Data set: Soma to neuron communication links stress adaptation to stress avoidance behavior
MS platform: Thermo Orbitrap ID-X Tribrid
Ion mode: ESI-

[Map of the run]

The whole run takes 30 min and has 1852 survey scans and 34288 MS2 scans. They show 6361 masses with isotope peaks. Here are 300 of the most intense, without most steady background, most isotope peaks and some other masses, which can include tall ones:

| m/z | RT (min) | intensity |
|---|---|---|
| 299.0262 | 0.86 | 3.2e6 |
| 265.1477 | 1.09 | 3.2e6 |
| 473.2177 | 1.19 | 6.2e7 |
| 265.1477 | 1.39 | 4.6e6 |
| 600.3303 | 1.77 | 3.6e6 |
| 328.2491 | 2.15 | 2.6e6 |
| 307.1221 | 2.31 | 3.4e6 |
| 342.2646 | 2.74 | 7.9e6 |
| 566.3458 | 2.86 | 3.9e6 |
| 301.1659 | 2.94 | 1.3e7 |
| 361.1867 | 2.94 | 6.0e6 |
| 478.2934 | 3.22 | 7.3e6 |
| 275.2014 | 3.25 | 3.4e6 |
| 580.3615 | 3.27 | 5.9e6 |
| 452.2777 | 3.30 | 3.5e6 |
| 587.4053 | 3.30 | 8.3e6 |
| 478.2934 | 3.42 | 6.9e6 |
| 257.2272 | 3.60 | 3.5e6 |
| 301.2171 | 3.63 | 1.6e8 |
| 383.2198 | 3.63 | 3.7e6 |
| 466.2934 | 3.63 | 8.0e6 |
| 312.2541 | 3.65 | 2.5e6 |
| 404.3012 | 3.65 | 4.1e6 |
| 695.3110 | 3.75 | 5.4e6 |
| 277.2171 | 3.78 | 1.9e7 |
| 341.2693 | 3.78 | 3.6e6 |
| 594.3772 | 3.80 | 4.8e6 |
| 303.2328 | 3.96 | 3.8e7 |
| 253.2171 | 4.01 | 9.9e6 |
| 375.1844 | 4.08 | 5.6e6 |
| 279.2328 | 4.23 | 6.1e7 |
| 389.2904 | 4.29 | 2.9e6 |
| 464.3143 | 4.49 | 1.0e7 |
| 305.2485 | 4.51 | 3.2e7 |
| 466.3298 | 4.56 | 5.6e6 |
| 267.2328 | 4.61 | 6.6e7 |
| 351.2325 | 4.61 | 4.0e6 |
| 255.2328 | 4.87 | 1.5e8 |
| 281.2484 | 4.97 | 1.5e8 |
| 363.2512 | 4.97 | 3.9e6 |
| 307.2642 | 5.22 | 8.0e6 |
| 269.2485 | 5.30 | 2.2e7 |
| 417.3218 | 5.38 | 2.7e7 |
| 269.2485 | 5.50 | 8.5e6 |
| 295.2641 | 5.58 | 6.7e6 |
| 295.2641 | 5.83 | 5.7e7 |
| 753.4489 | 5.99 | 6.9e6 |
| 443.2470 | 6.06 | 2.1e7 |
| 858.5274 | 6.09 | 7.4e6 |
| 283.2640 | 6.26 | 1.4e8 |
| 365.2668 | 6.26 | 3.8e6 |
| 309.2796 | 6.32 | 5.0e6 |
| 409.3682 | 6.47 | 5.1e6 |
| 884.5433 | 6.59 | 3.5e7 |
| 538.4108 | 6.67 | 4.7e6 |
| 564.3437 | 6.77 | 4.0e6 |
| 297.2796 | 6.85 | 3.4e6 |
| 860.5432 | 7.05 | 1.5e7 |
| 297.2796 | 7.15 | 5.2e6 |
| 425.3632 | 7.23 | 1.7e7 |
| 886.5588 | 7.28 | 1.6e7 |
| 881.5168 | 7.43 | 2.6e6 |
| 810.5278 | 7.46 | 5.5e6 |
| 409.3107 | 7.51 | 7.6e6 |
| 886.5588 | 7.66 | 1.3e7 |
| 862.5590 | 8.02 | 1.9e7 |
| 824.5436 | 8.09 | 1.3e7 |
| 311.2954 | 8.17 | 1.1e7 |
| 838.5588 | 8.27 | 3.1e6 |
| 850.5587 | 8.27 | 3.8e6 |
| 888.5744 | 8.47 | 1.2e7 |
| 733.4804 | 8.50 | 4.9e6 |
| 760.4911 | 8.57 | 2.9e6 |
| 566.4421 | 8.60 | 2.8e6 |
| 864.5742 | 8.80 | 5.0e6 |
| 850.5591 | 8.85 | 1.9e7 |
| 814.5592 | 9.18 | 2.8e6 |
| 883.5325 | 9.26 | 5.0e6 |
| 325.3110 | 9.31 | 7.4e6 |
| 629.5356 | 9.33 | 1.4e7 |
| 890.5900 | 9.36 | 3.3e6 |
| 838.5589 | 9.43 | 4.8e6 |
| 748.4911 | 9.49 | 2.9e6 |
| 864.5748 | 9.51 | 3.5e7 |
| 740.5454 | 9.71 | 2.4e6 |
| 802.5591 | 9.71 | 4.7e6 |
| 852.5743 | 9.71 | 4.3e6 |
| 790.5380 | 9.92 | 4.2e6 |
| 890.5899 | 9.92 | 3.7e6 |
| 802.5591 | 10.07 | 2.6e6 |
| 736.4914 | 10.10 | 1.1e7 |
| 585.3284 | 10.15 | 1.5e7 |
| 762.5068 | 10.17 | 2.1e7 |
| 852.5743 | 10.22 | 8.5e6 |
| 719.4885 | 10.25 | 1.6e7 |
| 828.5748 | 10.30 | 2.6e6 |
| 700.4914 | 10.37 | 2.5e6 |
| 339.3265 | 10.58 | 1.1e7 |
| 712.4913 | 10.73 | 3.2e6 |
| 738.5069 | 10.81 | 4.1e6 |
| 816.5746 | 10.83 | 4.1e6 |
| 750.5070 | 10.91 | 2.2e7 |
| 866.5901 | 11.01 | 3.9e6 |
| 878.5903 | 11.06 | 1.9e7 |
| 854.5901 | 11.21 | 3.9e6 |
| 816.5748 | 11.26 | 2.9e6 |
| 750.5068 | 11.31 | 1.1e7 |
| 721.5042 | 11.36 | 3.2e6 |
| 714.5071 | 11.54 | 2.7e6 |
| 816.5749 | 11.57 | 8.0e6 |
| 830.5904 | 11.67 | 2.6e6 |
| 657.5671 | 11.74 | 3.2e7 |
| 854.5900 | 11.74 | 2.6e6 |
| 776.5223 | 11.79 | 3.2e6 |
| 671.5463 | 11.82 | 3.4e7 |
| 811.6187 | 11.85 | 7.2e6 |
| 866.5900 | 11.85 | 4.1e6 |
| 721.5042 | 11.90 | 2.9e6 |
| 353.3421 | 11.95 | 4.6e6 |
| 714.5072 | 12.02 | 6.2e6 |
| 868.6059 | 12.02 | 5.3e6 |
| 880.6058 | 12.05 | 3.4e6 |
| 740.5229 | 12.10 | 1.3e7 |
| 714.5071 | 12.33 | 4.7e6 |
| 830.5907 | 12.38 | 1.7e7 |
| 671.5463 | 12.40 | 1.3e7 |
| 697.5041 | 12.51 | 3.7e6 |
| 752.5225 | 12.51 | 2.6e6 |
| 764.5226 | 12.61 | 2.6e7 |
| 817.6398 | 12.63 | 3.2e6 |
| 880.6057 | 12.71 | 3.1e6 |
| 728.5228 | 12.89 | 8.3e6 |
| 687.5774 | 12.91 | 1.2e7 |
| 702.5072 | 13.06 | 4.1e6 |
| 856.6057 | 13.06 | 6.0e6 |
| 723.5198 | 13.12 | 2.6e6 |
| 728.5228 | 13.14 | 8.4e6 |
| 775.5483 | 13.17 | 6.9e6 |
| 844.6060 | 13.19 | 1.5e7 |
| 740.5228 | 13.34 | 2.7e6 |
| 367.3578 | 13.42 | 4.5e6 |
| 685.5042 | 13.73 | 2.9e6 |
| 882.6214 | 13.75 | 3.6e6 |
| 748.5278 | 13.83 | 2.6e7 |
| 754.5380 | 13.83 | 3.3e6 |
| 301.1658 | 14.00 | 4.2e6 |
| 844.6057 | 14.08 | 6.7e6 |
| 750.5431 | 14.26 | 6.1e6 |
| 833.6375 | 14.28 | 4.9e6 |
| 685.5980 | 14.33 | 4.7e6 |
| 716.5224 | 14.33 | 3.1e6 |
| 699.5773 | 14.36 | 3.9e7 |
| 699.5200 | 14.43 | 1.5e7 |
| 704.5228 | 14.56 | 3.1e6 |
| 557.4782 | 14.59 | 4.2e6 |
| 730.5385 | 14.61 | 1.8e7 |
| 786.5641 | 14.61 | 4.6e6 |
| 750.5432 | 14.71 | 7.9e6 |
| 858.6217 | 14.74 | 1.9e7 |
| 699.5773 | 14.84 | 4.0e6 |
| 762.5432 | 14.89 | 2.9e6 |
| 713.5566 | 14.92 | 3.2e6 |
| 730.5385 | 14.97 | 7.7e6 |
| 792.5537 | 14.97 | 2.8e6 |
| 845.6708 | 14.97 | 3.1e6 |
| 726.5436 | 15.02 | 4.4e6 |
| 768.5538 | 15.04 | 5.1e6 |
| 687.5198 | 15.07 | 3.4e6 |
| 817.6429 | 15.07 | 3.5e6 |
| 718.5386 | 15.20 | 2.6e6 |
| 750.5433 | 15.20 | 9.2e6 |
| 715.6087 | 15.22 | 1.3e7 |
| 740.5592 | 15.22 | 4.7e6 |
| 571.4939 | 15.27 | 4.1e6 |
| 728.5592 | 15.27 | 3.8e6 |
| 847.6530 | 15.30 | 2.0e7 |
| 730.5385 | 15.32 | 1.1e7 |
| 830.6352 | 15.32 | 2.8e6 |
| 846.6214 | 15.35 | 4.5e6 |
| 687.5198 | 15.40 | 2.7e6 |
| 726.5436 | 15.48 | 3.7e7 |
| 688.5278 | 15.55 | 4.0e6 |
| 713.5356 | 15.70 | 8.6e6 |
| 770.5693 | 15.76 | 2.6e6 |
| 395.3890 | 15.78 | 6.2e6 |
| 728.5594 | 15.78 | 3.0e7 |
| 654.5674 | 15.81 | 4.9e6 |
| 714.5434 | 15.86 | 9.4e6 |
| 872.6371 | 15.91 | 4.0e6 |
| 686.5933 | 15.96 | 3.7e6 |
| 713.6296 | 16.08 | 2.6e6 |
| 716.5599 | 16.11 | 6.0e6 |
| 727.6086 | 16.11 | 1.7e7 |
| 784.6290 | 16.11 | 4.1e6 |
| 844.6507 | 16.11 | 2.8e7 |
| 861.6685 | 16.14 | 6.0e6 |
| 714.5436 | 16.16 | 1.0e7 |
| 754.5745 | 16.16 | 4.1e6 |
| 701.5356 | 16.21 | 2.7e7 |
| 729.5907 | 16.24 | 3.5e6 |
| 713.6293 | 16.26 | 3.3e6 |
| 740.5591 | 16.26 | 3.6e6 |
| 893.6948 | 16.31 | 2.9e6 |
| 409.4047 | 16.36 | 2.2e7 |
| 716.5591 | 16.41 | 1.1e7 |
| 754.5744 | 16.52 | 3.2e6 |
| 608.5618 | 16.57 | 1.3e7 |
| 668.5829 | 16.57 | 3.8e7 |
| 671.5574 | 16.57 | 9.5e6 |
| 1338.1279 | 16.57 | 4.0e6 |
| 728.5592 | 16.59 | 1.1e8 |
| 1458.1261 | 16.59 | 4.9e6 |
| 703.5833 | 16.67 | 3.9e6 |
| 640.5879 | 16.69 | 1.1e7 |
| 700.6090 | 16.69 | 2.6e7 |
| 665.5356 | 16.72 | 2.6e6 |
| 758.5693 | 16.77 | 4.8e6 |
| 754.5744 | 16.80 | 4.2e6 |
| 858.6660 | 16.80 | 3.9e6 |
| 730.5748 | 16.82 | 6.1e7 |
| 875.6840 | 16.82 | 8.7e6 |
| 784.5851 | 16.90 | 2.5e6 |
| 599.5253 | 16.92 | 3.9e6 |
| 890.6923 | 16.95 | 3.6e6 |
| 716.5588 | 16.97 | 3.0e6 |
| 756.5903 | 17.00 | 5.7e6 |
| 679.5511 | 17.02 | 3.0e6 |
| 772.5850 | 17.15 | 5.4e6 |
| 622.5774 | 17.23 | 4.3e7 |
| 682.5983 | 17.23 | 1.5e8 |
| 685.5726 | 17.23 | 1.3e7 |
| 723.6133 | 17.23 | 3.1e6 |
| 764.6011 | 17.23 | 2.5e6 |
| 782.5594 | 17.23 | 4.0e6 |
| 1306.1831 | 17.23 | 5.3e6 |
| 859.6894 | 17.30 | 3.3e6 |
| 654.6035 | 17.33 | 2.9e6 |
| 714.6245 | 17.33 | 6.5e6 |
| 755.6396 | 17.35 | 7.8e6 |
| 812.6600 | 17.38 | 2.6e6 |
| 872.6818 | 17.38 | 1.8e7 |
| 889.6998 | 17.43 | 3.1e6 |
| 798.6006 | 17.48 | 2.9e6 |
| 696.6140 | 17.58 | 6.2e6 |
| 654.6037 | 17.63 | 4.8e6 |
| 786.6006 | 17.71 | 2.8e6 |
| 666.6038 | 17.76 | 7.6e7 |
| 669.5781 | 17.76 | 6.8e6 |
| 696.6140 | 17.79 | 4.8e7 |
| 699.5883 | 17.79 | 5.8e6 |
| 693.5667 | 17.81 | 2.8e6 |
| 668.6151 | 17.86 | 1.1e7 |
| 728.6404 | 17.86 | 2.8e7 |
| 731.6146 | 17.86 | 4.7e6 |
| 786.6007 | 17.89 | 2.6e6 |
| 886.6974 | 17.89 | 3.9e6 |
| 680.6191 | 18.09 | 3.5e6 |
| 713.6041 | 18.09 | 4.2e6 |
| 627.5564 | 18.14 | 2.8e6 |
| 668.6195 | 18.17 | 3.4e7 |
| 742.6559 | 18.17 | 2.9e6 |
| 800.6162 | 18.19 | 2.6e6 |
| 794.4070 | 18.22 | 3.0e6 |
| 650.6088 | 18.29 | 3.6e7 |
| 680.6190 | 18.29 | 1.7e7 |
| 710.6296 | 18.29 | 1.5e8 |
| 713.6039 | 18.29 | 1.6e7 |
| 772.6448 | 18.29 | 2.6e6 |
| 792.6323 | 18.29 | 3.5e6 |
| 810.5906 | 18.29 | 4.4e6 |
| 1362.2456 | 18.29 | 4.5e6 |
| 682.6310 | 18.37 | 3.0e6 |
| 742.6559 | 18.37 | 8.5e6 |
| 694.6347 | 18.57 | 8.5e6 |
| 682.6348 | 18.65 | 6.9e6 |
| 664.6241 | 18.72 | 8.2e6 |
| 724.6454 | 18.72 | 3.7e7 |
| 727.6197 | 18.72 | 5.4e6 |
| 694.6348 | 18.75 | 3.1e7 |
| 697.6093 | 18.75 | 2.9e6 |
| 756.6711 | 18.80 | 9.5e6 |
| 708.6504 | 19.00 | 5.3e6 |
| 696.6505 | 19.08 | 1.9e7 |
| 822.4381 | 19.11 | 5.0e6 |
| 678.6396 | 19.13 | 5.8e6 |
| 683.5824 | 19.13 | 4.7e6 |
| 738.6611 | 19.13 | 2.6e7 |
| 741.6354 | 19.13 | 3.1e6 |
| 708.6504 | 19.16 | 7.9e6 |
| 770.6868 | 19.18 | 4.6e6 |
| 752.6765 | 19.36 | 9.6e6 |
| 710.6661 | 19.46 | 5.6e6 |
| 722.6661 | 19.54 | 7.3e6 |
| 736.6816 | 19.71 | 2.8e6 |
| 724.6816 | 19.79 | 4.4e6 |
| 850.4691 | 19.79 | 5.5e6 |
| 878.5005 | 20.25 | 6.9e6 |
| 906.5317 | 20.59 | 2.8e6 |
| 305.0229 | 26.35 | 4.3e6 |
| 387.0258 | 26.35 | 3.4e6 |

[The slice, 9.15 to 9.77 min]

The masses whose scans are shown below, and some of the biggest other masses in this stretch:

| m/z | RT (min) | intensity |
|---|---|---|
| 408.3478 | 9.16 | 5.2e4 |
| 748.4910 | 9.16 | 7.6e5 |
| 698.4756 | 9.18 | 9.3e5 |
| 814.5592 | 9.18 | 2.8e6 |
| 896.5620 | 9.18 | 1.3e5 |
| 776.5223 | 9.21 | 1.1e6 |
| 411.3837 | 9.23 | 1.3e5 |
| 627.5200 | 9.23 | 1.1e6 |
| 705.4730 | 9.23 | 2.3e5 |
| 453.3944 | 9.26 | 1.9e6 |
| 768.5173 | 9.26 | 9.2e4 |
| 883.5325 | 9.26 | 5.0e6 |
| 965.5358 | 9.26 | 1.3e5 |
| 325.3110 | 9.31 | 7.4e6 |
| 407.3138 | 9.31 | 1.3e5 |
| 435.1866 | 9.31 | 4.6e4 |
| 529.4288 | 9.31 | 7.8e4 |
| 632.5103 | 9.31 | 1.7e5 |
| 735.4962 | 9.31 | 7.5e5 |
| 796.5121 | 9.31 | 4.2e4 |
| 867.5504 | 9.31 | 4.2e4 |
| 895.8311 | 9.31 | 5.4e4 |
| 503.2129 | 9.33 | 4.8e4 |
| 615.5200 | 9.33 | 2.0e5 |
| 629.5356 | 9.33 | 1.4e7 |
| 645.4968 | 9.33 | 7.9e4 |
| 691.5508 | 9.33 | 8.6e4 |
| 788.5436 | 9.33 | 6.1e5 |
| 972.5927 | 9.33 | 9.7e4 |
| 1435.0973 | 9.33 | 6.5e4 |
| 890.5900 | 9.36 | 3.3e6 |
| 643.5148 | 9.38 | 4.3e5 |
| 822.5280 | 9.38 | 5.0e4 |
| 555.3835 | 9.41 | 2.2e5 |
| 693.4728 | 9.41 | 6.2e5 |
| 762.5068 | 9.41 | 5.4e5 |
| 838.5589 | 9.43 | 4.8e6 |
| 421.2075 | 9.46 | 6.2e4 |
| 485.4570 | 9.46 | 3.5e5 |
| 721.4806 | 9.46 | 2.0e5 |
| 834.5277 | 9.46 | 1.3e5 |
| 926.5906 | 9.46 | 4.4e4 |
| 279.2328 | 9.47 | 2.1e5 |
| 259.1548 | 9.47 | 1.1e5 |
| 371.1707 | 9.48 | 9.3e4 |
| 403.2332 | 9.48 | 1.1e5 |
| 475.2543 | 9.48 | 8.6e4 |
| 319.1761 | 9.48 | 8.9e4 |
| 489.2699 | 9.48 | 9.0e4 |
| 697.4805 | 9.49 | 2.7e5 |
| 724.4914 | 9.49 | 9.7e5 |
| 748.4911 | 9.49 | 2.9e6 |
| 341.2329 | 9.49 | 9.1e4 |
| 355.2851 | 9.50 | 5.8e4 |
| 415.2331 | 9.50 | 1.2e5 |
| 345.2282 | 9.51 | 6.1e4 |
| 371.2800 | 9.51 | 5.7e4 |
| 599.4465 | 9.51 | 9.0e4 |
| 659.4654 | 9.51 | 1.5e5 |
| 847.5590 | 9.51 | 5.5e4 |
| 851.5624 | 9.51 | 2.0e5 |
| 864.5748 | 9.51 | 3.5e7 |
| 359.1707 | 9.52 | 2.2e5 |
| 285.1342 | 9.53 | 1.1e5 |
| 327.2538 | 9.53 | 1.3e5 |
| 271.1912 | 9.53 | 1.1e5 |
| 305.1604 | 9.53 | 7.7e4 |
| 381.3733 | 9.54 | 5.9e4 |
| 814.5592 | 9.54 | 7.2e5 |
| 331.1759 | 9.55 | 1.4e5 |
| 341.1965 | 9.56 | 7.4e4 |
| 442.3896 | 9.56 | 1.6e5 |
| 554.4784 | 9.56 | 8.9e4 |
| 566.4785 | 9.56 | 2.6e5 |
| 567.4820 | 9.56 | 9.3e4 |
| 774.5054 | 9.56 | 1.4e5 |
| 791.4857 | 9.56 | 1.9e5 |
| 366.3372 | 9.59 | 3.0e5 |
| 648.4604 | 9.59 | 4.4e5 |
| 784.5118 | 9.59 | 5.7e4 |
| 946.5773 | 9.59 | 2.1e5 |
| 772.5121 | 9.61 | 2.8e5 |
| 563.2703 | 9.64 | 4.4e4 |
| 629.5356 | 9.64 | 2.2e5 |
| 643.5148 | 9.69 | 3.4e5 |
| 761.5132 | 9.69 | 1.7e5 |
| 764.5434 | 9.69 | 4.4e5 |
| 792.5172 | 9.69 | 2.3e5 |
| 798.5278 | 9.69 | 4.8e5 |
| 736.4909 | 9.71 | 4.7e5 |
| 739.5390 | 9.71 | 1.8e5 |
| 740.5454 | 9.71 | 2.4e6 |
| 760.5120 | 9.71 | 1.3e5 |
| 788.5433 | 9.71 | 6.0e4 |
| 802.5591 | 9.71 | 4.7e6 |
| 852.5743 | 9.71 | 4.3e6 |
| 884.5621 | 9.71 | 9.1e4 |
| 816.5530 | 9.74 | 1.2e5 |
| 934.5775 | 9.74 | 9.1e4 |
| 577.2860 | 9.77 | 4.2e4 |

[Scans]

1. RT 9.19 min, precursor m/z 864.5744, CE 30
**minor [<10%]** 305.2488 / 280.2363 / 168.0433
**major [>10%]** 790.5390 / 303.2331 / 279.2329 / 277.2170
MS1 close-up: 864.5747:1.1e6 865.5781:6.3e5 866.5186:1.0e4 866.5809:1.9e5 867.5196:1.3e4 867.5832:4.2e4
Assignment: Lipid: PC 18:2_20:4 (C46H80NO8P, [M+CH3COO]-). Double-bond positions are not determined.
Annotated peaks: 168.0433 C4H11NO4P-; 277.2170 C18H29O2-; 279.2329 C18H31O2-; 303.2331 C20H31O2-; 305.2488 C20H33O2-; 790.5390 C45H77NO8P- loss of C3H6O2

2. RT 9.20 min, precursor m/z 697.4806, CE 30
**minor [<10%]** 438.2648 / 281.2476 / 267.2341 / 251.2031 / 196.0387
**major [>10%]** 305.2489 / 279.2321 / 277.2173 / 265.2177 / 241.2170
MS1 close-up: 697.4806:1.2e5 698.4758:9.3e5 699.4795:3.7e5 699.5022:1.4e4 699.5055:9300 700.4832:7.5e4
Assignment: C39H70O8P-; most likely C39H71O8P as [M-H]-. No structure assigned. Class: Glycerophospholipids.
Candidates for C39H71O8P [M-H]-, with the chance of each: CCC=CCC=CCC=CCCCCCCCC(=O)OC(COC(=O)CCCCCCCCCCCCCCCC)COP(=O)(O)OC (16%); CCC=CCC=CCC=CCCCCCCCCCC(=O)OC(COC(=O)CCCCCCCCCCCCCC)COP(=O)(O)OC (9%); CCC=CCC=CCC=CCCCCCCCC(=O)OC(COC(=O)CCCCCCCCCCCCCC)COP(=O)(O)OCCC (in silico) (6%); none of these (69%)
Annotated peaks: 241.2170 C15H29O2-; 265.2177 C17H29O2-; 277.2173 C18H29O2-; 279.2321 C18H31O2-; 281.2476 C18H33O2-; 305.2489 C20H33O2-

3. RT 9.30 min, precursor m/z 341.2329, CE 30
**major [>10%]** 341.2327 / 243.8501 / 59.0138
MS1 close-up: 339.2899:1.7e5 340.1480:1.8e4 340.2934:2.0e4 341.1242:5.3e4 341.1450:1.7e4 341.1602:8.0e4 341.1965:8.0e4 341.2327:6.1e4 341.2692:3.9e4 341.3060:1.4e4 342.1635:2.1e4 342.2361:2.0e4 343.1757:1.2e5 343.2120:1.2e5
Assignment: Composition C19H33O5-; not identified further. This scan alone may not settle the call. The spectrum may be mixed.
Annotated peaks: 59.0138 C2H3O2-; 341.2327 precursor

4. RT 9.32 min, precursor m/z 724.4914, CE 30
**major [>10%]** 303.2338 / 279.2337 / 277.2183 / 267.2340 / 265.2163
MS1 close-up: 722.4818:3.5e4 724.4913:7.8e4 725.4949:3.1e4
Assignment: Composition C40H71NO8P-; not identified further. Class: Glycerophospholipids.
Annotated peaks: 265.2163 C17H29O2-; 279.2337 C18H31O2-; 303.2338 C20H31O2-

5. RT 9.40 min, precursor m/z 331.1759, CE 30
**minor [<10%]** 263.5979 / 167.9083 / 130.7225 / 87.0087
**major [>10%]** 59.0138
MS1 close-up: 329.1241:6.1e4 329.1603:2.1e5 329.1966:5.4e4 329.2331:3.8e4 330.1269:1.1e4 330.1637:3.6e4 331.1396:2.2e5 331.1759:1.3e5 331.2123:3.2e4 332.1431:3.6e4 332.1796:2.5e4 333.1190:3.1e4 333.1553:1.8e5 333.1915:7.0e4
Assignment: Composition C16H27O7-; not identified further. The spectrum may be mixed.
Annotated peaks: 59.0138 C2H3O2-; 87.0087 C3H3O3-

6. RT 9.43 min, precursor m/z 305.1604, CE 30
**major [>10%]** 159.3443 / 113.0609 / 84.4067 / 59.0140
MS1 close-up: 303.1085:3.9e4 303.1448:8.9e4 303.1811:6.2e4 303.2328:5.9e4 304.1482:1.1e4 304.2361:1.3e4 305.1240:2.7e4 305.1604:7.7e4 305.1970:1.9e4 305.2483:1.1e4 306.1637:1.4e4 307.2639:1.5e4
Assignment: Composition C14H25O7-; not identified further. This scan alone may not settle the call.
Annotated peaks: 59.0140 C2H3O2-; 113.0609 C6H9O2- loss of C8H16O5

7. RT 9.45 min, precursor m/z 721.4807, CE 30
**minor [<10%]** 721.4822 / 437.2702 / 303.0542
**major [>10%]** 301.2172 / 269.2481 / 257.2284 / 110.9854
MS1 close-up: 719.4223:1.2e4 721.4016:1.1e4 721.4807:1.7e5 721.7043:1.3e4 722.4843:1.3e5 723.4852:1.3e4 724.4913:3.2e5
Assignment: Tentative composition C41H70O8P-.
Candidates for C41H71O8P [M-H]-, with the chance of each: CCC=CCC=CCC=CCC=CCC=CCCCC(=O)OC(COC(=O)CCCCCCCCCCCCCCCC)COP(=O)(O)OC (15%); none of these (85%)
Annotated peaks: 110.9854 CH4O4P-; 269.2481 C17H33O2-; 301.2172 C20H29O2-; 721.4822 precursor

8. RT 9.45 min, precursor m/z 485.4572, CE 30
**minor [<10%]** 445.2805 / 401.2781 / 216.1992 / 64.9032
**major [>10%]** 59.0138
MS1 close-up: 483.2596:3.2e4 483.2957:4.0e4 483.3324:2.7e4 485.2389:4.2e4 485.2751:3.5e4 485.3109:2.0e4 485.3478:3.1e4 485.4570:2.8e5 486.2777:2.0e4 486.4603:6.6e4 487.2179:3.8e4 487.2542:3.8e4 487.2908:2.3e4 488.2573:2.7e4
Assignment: Tentative composition C30H61O4-.
Annotated peaks: 59.0138 C2H3O2-

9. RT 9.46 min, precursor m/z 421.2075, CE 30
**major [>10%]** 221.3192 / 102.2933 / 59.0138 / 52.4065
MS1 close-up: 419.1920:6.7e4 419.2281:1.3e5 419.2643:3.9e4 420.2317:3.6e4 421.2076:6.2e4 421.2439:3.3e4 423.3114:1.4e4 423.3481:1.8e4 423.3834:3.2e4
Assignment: Tentative composition C19H33O10-. This scan alone may not settle the call. Some main peaks are unassigned, so the spectrum may be mixed.

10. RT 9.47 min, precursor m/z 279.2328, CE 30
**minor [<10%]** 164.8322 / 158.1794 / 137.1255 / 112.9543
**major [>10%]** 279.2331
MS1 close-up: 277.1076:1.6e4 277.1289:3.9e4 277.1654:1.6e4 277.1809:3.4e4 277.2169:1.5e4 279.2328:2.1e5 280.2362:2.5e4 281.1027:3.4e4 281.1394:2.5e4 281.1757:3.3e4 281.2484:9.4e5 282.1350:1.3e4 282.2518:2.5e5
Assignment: Tentative composition C18H31O2-. This scan alone may not settle the call.

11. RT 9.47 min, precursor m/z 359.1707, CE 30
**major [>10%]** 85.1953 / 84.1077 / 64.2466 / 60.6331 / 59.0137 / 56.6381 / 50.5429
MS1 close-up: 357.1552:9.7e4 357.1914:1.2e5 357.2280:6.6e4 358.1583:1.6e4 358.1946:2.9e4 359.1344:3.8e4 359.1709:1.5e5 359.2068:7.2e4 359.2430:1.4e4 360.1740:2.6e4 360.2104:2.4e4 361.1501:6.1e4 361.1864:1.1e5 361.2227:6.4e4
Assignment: Composition C17H27O8-; not identified further. This scan alone may not settle the call.
Annotated peaks: 59.0137 C2H3O2-

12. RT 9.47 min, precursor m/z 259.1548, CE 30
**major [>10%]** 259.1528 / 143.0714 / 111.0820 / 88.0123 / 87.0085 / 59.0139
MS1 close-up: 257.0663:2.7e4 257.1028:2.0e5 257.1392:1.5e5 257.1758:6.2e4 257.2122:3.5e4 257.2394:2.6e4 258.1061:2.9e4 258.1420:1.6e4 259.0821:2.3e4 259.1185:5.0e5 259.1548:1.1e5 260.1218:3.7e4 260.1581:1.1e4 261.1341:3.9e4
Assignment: C13H23O5-; most likely C12H22O3 as [M+HCOO]-. No structure assigned. The spectrum may be mixed.
Annotated peaks: 59.0139 C2H3O2-; 87.0085 C3H3O3- loss of C10H20O2; 111.0820 C7H11O- loss of C6H12O4; 143.0714 C7H11O3- loss of C6H12O2; 259.1528 precursor

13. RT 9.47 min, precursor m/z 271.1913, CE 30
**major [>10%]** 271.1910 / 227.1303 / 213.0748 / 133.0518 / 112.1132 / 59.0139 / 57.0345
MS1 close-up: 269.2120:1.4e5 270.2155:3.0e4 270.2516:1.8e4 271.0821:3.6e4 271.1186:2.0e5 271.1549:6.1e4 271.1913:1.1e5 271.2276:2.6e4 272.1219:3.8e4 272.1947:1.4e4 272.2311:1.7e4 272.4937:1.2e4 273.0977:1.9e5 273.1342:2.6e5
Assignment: Tentative composition C15H27O4-. This scan alone may not settle the call. The spectrum may be mixed.

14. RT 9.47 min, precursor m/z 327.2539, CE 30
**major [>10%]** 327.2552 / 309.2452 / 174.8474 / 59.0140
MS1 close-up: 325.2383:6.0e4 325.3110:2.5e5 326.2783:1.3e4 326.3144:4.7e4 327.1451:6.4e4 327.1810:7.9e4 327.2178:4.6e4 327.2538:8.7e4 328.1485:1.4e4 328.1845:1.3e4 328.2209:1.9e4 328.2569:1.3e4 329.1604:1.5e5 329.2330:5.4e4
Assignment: Composition C19H35O4-; not identified further. The spectrum may be mixed.

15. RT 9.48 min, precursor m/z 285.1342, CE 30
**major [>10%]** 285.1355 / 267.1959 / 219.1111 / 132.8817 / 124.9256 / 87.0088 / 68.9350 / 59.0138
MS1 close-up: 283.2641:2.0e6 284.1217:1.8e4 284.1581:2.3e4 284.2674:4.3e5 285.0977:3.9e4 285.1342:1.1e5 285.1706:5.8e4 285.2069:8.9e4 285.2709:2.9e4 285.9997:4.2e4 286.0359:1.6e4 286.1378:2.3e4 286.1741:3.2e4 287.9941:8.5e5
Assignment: Composition C14H21O6-; not identified further. This scan alone may not settle the call. The spectrum may be mixed.

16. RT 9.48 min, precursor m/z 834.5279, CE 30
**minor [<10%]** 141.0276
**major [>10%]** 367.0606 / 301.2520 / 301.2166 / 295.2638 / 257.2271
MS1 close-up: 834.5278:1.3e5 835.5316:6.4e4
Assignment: Tentative composition C46H77NO10P-. This scan alone may not settle the call.
Annotated peaks: 257.2271 C19H29-; 295.2638 C19H35O2-; 301.2166 C20H29O2-

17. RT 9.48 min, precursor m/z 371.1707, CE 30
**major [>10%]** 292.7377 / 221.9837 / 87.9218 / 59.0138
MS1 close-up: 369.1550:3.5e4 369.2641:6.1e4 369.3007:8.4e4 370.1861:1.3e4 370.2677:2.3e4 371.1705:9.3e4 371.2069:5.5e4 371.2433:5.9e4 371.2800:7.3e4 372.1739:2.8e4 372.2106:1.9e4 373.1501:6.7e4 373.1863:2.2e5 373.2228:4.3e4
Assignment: Composition C18H27O8-; not identified further. This scan alone may not settle the call. Some main peaks are unassigned, so the spectrum may be mixed. The spectrum may be mixed.

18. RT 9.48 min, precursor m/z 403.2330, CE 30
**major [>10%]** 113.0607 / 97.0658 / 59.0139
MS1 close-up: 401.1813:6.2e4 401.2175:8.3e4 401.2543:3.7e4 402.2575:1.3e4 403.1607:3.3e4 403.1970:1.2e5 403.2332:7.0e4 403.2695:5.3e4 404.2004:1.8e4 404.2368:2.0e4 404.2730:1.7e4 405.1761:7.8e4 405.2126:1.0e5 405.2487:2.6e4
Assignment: Composition C20H35O8-; not identified further. The spectrum may be mixed.
Annotated peaks: 59.0139 C2H3O2-; 97.0658 C6H9O-; 113.0607 C6H9O2-

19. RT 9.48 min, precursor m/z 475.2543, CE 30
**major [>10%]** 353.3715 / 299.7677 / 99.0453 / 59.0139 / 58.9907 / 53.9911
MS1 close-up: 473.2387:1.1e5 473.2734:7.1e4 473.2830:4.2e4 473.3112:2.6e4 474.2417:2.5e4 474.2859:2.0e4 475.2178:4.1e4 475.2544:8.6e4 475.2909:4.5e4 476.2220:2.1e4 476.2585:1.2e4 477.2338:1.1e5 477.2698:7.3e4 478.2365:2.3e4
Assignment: Composition C23H39O10-; not identified further. This scan alone may not settle the call. Some main peaks are unassigned, so the spectrum may be mixed.

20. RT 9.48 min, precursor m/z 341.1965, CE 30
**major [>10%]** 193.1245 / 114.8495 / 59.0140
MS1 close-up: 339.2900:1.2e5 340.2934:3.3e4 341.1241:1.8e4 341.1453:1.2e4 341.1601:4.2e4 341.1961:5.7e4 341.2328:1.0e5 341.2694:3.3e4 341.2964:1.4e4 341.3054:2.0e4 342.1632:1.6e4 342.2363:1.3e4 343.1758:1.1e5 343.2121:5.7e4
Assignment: Tentative composition C18H29O6-. The spectrum may be mixed.

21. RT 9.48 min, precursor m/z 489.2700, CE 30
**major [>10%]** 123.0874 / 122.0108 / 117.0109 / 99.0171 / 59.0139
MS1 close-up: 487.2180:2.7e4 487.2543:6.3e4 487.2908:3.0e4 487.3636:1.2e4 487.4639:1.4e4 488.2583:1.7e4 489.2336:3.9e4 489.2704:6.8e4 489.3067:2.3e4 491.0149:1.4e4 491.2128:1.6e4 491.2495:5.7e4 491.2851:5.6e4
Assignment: Tentative composition C24H41O10-. This scan alone may not settle the call. Some main peaks are unassigned, so the spectrum may be mixed.

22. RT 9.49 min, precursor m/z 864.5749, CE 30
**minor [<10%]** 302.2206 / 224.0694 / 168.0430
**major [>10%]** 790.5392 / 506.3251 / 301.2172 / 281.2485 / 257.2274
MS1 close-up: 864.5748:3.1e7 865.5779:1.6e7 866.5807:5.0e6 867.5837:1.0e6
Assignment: Lipid: PC 18:1_20:5 (C46H80NO8P, [M+CH3COO]-).
Annotated peaks: 168.0430 C4H11NO4P-; 224.0694 C7H15NO5P-; 257.2274 C19H29-; 281.2485 C18H33O2-; 301.2172 C20H29O2-; 506.3251 C25H49NO7P-; 790.5392 C45H77NO8P- loss of C3H6O2

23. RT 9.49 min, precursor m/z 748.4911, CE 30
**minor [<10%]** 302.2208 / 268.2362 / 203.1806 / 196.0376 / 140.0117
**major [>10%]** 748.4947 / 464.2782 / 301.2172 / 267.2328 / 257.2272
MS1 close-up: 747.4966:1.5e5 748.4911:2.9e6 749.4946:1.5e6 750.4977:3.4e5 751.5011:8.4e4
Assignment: [M-H]- of PE 17:1_20:5, C42H72NO8P (rule-based lipid annotation).
Annotated peaks: 140.0117 C2H7NO4P-; 196.0376 C5H11NO5P-; 203.1806 C15H23-; 257.2272 C19H29-; 267.2328 C17H31O2-; 301.2172 C20H29O2-; 464.2782 C22H43NO7P-; 748.4947 precursor

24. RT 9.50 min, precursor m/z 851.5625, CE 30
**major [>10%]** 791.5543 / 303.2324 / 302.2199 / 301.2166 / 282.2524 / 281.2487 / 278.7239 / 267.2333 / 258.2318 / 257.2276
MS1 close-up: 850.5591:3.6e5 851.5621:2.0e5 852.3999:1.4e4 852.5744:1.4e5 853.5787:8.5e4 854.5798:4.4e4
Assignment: Composition C47H81NO10P-; not identified further. Class: Glycerophospholipids. The selected precursor is its M+1 isotope peak.

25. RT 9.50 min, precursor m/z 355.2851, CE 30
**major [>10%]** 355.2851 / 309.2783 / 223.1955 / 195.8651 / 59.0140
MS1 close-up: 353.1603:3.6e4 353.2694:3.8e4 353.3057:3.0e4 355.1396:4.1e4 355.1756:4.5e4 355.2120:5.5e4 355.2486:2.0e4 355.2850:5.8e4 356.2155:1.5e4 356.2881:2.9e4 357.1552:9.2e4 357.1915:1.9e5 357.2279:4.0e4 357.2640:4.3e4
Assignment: Composition C21H39O4-; not identified further. The spectrum may be mixed.

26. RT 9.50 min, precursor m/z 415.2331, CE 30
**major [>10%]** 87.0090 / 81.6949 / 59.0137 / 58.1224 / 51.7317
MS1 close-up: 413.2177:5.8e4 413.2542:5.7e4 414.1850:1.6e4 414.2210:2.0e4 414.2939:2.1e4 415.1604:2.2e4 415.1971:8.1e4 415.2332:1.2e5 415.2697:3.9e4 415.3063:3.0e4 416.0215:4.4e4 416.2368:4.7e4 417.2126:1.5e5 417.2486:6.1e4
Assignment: Composition C21H35O8-; not identified further. The spectrum may be mixed.
Annotated peaks: 59.0137 C2H3O2-; 87.0090 C3H3O3-

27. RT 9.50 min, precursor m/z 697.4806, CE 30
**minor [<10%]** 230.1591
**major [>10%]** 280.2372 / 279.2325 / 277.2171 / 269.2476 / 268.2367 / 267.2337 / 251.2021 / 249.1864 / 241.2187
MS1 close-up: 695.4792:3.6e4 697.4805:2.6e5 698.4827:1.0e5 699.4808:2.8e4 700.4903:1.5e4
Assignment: [M-H]- of C39H71O8P; a weak lead is CCCCCC=CCC=CCCCCCCCC(=O)OC(COC(=O)CCCCCCCC=CCCCCCCC)COP(=O)(O)OC or something close to it. Class: Glycerophospholipids.
Candidates for C39H71O8P [M-H]-, with the chance of each: CCCCCC=CCC=CCCCCCCCC(=O)OC(COC(=O)CCCCCCCC=CCCCCCCC)COP(=O)(O)OC (36%); CCC=CCC=CCC=CCCCCCCCCCC(=O)OC(COC(=O)CCCCCCCCCCCCCC)COP(=O)(O)OC (10%); CCC=CCC=CCC=CCCCCCCCC(=O)OC(COC(=O)CCCCCCCCCCCCCCC)COP(=O)(O)OCC (7%); none of these (47%)
Annotated peaks: 249.1864 C16H25O2-; 251.2021 C16H27O2-; 267.2337 C17H31O2-; 269.2476 C17H33O2-; 277.2171 C18H29O2-; 279.2325 C18H31O2-

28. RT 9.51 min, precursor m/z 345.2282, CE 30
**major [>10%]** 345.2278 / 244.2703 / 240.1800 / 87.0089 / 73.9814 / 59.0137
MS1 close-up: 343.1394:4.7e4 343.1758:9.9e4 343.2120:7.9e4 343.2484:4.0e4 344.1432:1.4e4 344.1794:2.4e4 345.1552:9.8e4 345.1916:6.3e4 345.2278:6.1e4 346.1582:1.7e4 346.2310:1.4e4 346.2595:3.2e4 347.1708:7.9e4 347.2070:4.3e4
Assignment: Composition C18H33O6-; not identified further. This scan alone may not settle the call. The spectrum may be mixed.
Annotated peaks: 59.0137 C2H3O2-; 87.0089 C3H3O3-; 345.2278 precursor

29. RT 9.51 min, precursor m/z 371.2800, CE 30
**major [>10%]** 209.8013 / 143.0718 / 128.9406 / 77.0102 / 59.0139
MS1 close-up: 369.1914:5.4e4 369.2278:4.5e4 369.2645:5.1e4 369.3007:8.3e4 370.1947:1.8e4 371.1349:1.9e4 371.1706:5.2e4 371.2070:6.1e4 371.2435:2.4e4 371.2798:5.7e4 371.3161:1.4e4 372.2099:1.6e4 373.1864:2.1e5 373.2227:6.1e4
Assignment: Composition C21H39O5-; not identified further.
Annotated peaks: 59.0139 C2H3O2-; 143.0718 C7H11O3-

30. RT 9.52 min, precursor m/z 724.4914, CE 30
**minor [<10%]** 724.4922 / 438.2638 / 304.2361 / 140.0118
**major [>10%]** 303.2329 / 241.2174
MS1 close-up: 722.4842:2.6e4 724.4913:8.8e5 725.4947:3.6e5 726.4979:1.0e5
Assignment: Level 3: PE 15:0_20:4 | C40H72NO8P | [M-H]-.
Annotated peaks: 140.0118 C2H7NO4P-; 241.2174 C15H29O2-; 303.2329 C20H31O2-; 438.2638 C20H41NO7P-; 724.4922 precursor

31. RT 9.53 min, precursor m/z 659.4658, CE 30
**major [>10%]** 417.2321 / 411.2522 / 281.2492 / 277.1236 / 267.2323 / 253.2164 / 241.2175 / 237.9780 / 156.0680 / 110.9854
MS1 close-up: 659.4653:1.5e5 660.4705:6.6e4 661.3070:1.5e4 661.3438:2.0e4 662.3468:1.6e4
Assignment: C36H68O8P-; most likely C36H69O8P as [M-H]-. No structure assigned. Class: Glycerophospholipids.
Candidates for C36H69O8P [M-H]-, with the chance of each: CCCCCCCC=CCCCCCCCC(=O)OC(COC(=O)CCCCCCCCCCCCCC)COP(=O)(O)OC (22%); CCCCCCCC=CCCCCCCCC(=O)OC(COC(=O)CCCCCCCCCCCCC)COP(=O)(O)OCC (5%); none of these (73%)
Annotated peaks: 110.9854 CH4O4P-; 241.2175 C15H29O2-; 253.2164 C16H29O2-; 267.2323 C17H31O2-; 277.1236 C19H17O2-; 281.2492 C18H33O2-; 411.2522 C19H40O7P-

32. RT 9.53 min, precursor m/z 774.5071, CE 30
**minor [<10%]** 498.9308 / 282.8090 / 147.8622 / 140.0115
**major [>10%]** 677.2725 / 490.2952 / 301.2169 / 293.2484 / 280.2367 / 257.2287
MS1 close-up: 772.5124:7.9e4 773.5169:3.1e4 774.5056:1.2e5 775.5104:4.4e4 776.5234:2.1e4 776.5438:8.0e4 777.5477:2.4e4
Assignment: The fragments point to phosphatidylethanolamine: PE 19:2_20:5, C44H74NO8P, [M-H]-.
Annotated peaks: 140.0115 C2H7NO4P-; 293.2484 C19H33O2-; 301.2169 C20H29O2-; 490.2952 C24H45NO7P-

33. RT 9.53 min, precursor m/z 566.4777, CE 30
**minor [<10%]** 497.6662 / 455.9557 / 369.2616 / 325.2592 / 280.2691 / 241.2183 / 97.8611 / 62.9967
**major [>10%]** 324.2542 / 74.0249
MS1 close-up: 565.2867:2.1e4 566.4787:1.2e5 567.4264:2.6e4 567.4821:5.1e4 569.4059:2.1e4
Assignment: C34H64NO5-; most likely C34H65NO5 as [M-H]-. No structure assigned. Class: Carboxylic acids and derivatives.
Candidates for C34H65NO5 [M-H]-, with the chance of each: CC(C)CCCCCCCCCCCC(=O)OC(CCCCCCCCCCCC(C)C)CC(=O)NCC(=O)O (46%); NAGly 15:0/17:0, CCCCCCCCCCCCCCC(=O)OC(CCCCCCCC)CCCCCCCC(=O)NCC(=O)O (8%); none of these (46%)
Annotated peaks: 74.0249 C2H4NO2-; 324.2542 C19H34NO3-

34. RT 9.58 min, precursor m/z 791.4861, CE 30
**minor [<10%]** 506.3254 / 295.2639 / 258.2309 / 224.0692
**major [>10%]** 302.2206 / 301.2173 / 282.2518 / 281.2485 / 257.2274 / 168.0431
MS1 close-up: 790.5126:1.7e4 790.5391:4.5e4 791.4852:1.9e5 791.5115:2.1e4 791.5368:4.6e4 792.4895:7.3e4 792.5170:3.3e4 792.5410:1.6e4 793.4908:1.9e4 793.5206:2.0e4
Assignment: Tentative composition C44H72O10P-.
Annotated peaks: 168.0431 C8H8O4-•; 257.2274 C19H29-; 281.2485 C18H33O2-; 295.2639 C19H35O2-; 301.2173 C20H29O2-

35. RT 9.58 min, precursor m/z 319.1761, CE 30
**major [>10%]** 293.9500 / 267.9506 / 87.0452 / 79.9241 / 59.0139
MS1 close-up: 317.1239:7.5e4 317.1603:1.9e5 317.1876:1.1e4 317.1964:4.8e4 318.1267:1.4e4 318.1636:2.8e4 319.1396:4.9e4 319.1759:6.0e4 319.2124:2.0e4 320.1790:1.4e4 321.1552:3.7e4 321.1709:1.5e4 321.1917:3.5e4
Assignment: Tentative composition C15H27O7-. The spectrum may be mixed.
Annotated peaks: 59.0139 C2H3O2-; 87.0452 C4H7O2-

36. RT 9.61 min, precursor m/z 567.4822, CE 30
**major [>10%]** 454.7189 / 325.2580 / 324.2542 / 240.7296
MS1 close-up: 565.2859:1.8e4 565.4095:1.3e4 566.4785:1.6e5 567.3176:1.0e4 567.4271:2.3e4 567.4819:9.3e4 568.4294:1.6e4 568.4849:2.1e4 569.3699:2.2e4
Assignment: Tentative composition C34H64NO5-. The selected precursor is its M+1 isotope peak.

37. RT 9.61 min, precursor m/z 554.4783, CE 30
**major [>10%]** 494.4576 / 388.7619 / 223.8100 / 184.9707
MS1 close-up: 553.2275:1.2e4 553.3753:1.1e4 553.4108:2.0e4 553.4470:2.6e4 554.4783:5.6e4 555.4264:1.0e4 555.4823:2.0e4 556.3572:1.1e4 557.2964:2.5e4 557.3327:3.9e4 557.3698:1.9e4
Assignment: Composition C33H64NO5-; not identified further. Some main peaks are unassigned, so the spectrum may be mixed.

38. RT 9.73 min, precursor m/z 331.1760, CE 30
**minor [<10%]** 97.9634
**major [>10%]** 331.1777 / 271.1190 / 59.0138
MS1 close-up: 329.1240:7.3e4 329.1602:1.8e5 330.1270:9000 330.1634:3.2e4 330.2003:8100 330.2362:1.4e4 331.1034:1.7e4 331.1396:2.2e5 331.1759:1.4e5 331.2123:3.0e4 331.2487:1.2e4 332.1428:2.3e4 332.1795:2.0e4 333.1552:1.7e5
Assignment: Tentative composition C16H27O7-. The spectrum may be mixed.
Annotated peaks: 59.0138 C2H3O2-; 271.1190 C13H19O6- loss of C3H8O; 331.1777 precursor

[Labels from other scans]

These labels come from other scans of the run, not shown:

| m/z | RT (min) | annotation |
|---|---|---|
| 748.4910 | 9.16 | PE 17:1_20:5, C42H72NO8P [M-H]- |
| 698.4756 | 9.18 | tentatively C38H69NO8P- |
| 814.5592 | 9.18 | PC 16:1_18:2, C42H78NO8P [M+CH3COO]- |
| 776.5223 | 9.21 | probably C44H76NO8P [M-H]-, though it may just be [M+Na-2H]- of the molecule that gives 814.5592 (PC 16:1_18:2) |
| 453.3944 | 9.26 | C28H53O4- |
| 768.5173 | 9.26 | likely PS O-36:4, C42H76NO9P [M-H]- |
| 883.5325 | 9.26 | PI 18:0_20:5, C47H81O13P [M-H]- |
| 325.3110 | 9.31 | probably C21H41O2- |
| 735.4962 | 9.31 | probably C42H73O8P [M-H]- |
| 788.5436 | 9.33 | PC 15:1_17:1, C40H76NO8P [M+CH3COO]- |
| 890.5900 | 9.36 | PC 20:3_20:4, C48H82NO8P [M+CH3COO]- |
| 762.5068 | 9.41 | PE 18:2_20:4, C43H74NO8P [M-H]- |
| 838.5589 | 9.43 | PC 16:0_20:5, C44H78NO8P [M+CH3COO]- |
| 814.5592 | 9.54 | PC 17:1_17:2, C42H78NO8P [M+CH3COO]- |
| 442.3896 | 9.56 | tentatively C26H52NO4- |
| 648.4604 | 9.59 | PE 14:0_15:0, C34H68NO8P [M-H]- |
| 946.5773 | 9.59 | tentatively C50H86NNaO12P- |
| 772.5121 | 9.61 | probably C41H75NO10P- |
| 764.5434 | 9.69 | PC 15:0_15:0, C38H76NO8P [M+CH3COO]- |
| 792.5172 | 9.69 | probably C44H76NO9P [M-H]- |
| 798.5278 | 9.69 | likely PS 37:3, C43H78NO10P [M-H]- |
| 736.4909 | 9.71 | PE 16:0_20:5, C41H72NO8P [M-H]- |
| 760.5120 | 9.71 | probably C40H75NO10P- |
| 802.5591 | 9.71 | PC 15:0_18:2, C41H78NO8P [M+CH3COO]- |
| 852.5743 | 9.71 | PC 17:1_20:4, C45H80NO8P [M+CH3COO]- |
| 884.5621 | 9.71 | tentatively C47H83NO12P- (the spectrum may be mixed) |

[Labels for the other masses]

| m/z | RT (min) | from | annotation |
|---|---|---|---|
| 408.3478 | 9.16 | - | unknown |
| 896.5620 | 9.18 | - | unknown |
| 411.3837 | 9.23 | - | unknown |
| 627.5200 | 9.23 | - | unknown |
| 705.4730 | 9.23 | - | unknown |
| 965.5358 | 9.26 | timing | probably [M-H+CH3COONa]- of the molecule that gives 883.5325 (PI 18:0_20:5) |
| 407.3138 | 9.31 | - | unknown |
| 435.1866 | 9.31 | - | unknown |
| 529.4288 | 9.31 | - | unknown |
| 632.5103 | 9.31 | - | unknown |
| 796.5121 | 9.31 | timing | probably [M-H+HCOONa]- of the molecule that gives 788.5436 (PC 15:1_17:1) |
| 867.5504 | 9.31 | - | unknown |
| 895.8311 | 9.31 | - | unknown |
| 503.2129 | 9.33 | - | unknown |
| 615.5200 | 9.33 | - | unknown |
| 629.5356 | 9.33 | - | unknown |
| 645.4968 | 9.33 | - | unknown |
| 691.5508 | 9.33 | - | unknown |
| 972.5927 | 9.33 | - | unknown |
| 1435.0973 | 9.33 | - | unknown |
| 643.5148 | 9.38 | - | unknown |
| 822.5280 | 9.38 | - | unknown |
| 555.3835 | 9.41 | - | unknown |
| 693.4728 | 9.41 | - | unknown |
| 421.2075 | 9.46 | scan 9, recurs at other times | tentatively C19H33O10- (the spectrum may be mixed) (perhaps background, or a peak's tail) |
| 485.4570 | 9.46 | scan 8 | tentatively C30H61O4- |
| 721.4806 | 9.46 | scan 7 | tentatively C41H70O8P- |
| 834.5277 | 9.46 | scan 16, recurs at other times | tentatively C46H77NO10P- (perhaps background, or a peak's tail) |
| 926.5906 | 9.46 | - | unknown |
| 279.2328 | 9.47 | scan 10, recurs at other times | tentatively C18H31O2- (perhaps background, or a peak's tail) |
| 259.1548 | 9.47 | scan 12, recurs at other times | probably C12H22O3 [M+HCOO]- (the spectrum may be mixed) (perhaps background, or a peak's tail) |
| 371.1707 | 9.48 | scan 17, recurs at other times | probably C18H27O8- (the spectrum may be mixed) (perhaps background, or a peak's tail) |
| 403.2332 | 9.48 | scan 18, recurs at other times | C20H35O8- (the spectrum may be mixed) (perhaps background, or a peak's tail) |
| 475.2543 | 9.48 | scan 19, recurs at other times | probably C23H39O10- (the spectrum may be mixed) (perhaps background, or a peak's tail) |
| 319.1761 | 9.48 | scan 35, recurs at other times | tentatively C15H27O7- (the spectrum may be mixed) (perhaps background, or a peak's tail) |
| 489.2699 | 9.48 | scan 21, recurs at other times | tentatively C24H41O10- (the spectrum may be mixed) (perhaps background, or a peak's tail) |
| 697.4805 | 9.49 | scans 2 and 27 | tentatively CCCCCC=CCC=CCCCCCCCC(=O)OC(COC(=O)CCCCCCCC=CCCCCCCC)COP(=O)(O)OC or an isomer, C39H71O8P [M-H]- |
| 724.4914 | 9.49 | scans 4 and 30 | PE 15:0_20:4, C40H72NO8P [M-H]- |
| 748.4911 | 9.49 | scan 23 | PE 17:1_20:5, C42H72NO8P [M-H]- |
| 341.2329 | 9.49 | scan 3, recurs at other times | probably C19H33O5- (the spectrum may be mixed) (perhaps background, or a peak's tail) |
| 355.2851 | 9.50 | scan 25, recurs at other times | probably C21H39O4- (the spectrum may be mixed) (perhaps background, or a peak's tail) |
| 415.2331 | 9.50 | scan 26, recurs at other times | C21H35O8- (the spectrum may be mixed) (perhaps background, or a peak's tail) |
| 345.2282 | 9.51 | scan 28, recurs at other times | probably C18H33O6- (the spectrum may be mixed) (perhaps background, or a peak's tail) |
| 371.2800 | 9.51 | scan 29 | C21H39O5- |
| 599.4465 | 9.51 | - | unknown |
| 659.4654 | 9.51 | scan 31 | probably C36H69O8P [M-H]- |
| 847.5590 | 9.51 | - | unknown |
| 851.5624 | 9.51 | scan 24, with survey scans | probably an isotope peak of 850.5589 |
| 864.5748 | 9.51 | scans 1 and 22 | PC 18:2_20:4, C46H80NO8P [M+CH3COO]- |
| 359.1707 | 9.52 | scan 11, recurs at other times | probably C17H27O8- (perhaps background, or a peak's tail) |
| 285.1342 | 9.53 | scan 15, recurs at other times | probably C14H21O6- (the spectrum may be mixed) (perhaps background, or a peak's tail) |
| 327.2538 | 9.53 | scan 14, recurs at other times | probably C19H35O4- (the spectrum may be mixed) (perhaps background, or a peak's tail) |
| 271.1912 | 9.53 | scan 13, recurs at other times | tentatively C15H27O4- (the spectrum may be mixed) (perhaps background, or a peak's tail) |
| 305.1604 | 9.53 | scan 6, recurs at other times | probably C14H25O7- (perhaps background, or a peak's tail) |
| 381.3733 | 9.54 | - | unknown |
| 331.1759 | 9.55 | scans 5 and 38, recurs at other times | C16H27O7- (the spectrum may be mixed) (perhaps background, or a peak's tail) |
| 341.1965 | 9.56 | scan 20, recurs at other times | tentatively C18H29O6- (the spectrum may be mixed) (perhaps background, or a peak's tail) |
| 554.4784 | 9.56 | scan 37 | probably C33H64NO5- (the spectrum may be mixed) |
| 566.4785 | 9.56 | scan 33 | probably C34H65NO5 [M-H]- |
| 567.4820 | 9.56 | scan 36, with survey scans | probably an isotope peak of 566.4785 |
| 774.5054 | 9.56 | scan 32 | PE 19:2_20:5, C44H74NO8P [M-H]- |
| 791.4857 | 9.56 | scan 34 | tentatively C44H72O10P- |
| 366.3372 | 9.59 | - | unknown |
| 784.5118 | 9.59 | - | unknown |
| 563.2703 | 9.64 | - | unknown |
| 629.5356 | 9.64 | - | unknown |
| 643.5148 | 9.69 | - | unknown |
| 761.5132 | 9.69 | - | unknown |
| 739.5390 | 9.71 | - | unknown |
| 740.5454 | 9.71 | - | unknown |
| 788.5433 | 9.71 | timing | probably [M+HCOO]- of the molecule that gives 802.5591 (PC 15:0_18:2) |
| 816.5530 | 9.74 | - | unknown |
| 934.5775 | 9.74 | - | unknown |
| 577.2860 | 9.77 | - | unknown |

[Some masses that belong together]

- At 9.26 min, 2 masses probably come from one molecule, PI 18:0_20:5 (C47H81O13P): 883.5325 [M-H]- and 965.5358 [M-H+CH3COONa]-.
- At 9.33 min, 2 masses probably come from one molecule, PC 15:1_17:1 (C40H76NO8P): 788.5436 [M+CH3COO]- and 796.5121 [M-H+HCOONa]-.
- At 9.71 min, 2 masses probably come from one molecule, PC 15:0_18:2 (C41H78NO8P): 802.5591 [M+CH3COO]- and 788.5433 [M+HCOO]-.